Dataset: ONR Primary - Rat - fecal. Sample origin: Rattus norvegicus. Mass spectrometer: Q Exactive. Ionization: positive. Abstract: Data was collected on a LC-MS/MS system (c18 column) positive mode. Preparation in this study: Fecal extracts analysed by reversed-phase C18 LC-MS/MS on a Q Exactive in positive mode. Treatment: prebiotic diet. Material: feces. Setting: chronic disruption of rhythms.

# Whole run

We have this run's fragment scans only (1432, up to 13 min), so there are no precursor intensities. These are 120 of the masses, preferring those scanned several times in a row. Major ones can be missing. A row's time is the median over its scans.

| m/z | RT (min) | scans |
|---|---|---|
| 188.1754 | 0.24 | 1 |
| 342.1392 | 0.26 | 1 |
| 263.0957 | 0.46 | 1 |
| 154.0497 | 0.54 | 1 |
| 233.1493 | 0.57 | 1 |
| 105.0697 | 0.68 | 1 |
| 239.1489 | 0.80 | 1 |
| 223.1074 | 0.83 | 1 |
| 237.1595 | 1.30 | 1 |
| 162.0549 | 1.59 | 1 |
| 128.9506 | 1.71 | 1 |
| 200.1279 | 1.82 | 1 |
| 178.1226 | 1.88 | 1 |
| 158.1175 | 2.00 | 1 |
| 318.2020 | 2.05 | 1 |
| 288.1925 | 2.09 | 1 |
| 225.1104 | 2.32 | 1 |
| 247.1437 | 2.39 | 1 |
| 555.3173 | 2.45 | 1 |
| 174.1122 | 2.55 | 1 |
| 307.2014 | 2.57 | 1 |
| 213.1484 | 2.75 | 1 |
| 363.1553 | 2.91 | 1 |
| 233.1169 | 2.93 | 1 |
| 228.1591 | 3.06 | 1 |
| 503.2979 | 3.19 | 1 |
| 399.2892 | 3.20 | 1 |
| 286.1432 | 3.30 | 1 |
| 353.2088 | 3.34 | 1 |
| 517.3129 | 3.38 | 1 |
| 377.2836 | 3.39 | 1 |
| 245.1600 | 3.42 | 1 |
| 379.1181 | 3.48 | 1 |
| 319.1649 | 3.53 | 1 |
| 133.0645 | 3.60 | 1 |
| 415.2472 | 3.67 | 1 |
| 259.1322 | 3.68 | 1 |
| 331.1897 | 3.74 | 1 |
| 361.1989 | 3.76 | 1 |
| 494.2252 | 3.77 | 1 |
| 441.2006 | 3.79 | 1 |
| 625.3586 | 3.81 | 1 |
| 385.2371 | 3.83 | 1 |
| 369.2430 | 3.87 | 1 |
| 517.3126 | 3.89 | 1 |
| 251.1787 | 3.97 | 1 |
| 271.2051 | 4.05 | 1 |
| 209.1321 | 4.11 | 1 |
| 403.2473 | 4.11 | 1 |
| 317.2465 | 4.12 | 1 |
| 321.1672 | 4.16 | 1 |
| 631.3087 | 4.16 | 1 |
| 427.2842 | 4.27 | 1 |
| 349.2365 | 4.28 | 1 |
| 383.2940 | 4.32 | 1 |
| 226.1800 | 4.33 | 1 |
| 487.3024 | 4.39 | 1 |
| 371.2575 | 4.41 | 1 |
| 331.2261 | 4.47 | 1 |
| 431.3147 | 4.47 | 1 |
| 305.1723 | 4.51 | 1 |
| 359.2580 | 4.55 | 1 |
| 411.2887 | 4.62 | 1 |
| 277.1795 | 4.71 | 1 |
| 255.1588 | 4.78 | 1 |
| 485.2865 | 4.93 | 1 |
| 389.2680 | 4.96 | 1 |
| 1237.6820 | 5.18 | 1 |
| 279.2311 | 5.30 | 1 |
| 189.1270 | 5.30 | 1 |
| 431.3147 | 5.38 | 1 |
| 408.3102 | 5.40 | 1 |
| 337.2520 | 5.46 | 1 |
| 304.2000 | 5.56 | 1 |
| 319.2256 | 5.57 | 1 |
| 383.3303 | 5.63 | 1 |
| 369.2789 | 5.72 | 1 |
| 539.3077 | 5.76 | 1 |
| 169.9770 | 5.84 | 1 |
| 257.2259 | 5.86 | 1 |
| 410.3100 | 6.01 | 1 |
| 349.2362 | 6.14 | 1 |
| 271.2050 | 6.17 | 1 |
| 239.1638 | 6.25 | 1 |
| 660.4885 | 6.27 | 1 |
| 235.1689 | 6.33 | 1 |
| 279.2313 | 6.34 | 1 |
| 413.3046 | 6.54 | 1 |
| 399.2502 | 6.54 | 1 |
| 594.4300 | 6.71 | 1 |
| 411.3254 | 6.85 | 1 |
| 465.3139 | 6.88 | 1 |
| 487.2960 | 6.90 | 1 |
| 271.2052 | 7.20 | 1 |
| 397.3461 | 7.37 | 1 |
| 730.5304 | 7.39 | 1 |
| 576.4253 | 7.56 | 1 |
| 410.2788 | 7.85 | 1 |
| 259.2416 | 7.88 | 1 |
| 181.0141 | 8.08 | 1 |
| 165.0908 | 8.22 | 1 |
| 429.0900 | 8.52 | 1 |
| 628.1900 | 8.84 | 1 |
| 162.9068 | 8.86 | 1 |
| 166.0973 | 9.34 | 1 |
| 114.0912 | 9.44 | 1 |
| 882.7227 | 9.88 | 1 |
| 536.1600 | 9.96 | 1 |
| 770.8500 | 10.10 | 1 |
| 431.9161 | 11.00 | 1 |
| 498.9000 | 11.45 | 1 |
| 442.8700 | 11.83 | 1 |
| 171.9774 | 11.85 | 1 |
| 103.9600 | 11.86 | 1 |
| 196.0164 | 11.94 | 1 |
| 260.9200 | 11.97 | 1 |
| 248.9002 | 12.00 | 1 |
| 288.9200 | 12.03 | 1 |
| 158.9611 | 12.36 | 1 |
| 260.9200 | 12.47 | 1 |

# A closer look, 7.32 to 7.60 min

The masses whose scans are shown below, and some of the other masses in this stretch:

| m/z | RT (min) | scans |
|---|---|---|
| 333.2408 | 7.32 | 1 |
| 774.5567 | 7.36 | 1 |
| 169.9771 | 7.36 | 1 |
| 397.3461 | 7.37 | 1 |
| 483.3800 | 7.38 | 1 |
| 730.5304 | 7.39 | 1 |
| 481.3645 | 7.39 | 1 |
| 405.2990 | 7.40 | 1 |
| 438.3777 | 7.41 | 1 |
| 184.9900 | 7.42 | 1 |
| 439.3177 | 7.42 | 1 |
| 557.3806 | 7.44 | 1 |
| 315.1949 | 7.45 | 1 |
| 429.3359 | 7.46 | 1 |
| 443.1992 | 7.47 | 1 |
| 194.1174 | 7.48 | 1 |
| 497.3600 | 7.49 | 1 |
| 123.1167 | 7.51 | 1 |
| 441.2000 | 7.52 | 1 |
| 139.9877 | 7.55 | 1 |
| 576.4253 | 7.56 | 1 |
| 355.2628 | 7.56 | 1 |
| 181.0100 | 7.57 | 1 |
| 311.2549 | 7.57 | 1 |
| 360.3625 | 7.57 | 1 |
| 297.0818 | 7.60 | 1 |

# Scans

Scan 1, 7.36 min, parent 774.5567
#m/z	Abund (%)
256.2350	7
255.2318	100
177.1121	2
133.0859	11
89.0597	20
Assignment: [M+NH4]+ of C38H76O14; probably CCCCCCCCCCCCCC(=O)OCCOCCOCCOCCOCCOCCOCCOCCOCCOCCOCCOCCO or a near isomer.
Peak assignments: 255.2318 C16H31O2+; 133.0859 C6H13O3+; 89.0597 C4H9O2+

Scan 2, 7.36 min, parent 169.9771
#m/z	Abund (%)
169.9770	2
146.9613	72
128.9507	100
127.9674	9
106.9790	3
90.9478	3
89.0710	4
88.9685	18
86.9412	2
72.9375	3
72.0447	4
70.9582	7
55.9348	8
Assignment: Likely inorganic or metal-containing ion.

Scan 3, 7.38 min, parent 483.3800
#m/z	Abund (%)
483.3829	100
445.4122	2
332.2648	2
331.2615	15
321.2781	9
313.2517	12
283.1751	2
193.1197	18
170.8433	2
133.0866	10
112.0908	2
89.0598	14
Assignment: Ion formula probably C30H52NaO3+. This scan alone may not settle the call.
Peak assignments: 483.3829 C30H52NaO3+ (precursor); 331.2615 C20H36NaO2+ loss of C10H16O; 321.2781 C21H37O2+ loss of C9H15NaO; 313.2517 C22H33O+; 193.1197 C10H18NaO2+

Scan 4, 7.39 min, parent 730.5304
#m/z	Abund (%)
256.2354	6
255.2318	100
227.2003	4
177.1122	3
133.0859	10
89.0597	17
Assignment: [M+NH4]+ of C36H72O13; probably CCCCCCCCCCCCCC(=O)OCCOCCOCCOCCOCCOCCOCCOCCOCCOCCOCCO or a near isomer. Likely class: Fatty Acyls.
Peak assignments: 255.2318 C16H31O2+; 133.0859 C6H13O3+; 89.0597 C4H9O2+

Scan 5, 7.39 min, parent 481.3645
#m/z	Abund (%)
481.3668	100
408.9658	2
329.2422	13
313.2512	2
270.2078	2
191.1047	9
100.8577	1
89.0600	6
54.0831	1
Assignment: Ion formula probably C30H50NaO3+. This scan alone may not settle the call.

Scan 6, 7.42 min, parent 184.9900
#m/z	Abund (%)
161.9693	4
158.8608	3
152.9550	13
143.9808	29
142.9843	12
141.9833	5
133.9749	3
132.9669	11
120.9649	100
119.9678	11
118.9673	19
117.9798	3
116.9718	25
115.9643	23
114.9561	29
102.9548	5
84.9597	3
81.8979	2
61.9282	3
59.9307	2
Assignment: Likely inorganic or metal-containing ion.

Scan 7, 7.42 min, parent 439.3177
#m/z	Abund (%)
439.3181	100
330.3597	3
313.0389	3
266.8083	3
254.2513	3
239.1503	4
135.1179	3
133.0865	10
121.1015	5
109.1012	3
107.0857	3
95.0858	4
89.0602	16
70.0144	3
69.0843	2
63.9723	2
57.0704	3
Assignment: Ion formula probably C27H44NaO3+. This scan alone may not settle the call.
Possible structures for C27H44O3 [M+Na]+ (probability): Calcitriol, C=C1C(=CC=C2CCCC3(C)C2CCC3C(C)CCCC(C)(C)O)CC(O)CC1O, p=0.26; Secalciferol, C=C1CCC(O)CC1=CC=C1CCCC2(C)C1CCC2C(C)CCC(O)C(C)(C)O, p=0.08; Tacalcitol, C=C1C(=CC=C2CCCC3(C)C2CCC3C(C)CCC(O)C(C)C)CC(O)CC1O, p=0.03; something else, p=0.63
Peak assignments: 439.3181 C27H44NaO3+ (precursor); 121.1015 C9H13+; 109.1012 C8H13+; 107.0857 C8H11+; 95.0858 C7H11+; 57.0704 C4H9+

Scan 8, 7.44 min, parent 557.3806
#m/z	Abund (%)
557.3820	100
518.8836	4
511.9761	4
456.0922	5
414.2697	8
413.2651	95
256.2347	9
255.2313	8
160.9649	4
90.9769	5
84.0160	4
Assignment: Ion formula probably C32H54NaO6+.
Peak assignments: 557.3820 C32H54NaO6+ (precursor); 413.2651 C24H38NaO4+ loss of C8H16O2; 255.2313 C16H31O2+

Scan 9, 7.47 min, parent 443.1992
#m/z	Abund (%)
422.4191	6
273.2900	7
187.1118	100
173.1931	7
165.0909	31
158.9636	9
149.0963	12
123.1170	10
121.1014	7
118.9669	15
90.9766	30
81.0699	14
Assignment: Low-mass fragments fit 149.0963 C10H13O+, 123.1170 C9H15+, 121.1014 C9H13+, 81.0699 C6H9+.

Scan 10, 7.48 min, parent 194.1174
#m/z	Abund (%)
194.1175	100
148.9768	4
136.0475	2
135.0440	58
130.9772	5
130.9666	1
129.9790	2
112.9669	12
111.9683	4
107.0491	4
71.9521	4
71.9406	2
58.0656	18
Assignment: Ion C11H16NO2+, likely [M]+ of C11H16NO2; structure open.
Possible structures for C11H16NO2 [M]+ (probability): (4-carboxyphenyl)methyl-trimethylazanium, C[N+](C)(C)Cc1ccc(C(=O)O)cc1, p=0.53; something else, p=0.47
Peak assignments: 194.1175 C11H16NO2+ (precursor); 135.0440 C8H7O2+ loss of C3H9N; 107.0491 C7H7O+ loss of C4H9NO; 58.0656 C3H8N+ loss of C8H8O2

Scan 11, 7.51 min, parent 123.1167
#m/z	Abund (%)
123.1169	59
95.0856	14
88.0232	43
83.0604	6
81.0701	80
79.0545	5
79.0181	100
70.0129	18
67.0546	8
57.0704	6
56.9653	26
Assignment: Ion formula probably C9H15+. Much of the strong signal is not assigned to this ion.

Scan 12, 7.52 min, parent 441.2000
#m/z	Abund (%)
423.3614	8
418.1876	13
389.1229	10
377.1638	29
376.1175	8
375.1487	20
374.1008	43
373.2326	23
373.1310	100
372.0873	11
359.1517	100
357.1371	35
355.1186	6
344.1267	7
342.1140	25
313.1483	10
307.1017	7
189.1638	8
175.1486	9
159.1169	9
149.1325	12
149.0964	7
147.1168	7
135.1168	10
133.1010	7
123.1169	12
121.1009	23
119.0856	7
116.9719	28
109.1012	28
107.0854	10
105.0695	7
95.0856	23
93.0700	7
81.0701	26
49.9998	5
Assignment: Low-mass fragments fit 159.1169 C12H15+, 149.1325 C11H17+, 149.0964 C10H13O+, 147.1168 C11H15+, 135.1168 C10H15+, 133.1010 C10H13+, 123.1169 C9H15+, 121.1009 C9H13+, 119.0856 C9H11+, 109.1012 C8H13+, 107.0854 C8H11+, 105.0695 C8H9+, 95.0856 C7H11+, 93.0700 C7H9+, 81.0701 C6H9+.

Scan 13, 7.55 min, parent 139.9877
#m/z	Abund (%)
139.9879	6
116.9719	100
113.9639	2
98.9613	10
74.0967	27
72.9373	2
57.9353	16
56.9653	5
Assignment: Likely inorganic or metal-containing ion. This scan alone may not settle the call.

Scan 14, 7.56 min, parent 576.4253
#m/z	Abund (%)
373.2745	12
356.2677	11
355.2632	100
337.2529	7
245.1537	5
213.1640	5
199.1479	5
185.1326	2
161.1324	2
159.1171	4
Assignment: Ion formula probably C34H58NO6+.
Peak assignments: 373.2745 C24H37O3+; 355.2632 C24H35O2+; 245.1537 C16H21O2+; 213.1640 C16H21+; 199.1479 C15H19+

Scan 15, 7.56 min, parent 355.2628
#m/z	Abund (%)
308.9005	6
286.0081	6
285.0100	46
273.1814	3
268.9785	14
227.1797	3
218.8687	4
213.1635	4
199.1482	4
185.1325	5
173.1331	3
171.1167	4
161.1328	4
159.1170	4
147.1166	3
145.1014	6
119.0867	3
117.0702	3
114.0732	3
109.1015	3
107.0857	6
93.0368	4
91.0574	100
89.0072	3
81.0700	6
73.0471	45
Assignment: Likely siloxane background ion.

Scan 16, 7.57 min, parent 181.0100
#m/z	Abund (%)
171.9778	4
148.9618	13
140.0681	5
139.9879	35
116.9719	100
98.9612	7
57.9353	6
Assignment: Likely inorganic or metal-containing ion.

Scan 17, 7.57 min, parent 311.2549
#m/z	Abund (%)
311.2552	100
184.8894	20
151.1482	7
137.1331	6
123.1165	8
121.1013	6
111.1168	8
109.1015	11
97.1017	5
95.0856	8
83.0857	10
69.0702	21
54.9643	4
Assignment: Low-mass fragments fit 111.1168 C8H15+, 109.1015 C8H13+, 97.1017 C7H13+, 95.0856 C7H11+, 83.0857 C6H11+, 69.0702 C5H9+.

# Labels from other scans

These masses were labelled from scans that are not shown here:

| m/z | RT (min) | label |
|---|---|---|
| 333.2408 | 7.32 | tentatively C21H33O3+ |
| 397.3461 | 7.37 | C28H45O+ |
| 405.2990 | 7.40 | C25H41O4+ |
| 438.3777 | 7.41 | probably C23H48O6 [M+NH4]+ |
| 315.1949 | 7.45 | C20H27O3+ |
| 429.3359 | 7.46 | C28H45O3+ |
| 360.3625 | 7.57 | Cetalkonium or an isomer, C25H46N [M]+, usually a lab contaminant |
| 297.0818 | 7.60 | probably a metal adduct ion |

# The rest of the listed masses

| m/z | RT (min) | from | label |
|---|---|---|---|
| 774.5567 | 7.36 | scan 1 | likely CCCCCCCCCCCCCC(=O)OCCOCCOCCOCCOCCOCCOCCOCCOCCOCCOCCOCCO or an isomer, C38H76O14 [M+NH4]+, usually a lab contaminant |
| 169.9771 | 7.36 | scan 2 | probably an inorganic or metal-containing ion |
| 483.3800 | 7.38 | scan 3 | tentatively C30H52NaO3+ |
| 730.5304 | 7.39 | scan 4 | likely CCCCCCCCCCCCCC(=O)OCCOCCOCCOCCOCCOCCOCCOCCOCCOCCOCCO or an isomer, C36H72O13 [M+NH4]+, usually a lab contaminant |
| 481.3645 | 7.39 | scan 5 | tentatively C30H50NaO3+ |
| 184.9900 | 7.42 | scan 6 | probably an inorganic or metal-containing ion |
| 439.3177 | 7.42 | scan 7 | tentatively C27H44NaO3+ |
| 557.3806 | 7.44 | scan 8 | tentatively C32H54NaO6+ |
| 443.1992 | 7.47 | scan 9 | unknown |
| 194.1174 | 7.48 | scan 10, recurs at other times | probably C11H16NO2 [M]+ (perhaps background, or a peak's tail) |
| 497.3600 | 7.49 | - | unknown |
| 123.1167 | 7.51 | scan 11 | tentatively C9H15+ (the spectrum may be mixed) |
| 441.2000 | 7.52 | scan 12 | unknown |
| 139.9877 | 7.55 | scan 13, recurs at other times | probably an inorganic or metal-containing ion (perhaps background, or a peak's tail) |
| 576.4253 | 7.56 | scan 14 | tentatively C34H58NO6+ |
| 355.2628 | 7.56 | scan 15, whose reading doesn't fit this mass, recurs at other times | unknown (perhaps background, or a peak's tail) |
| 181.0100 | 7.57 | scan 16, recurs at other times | probably an inorganic or metal-containing ion (perhaps background, or a peak's tail) |
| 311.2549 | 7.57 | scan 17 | unknown |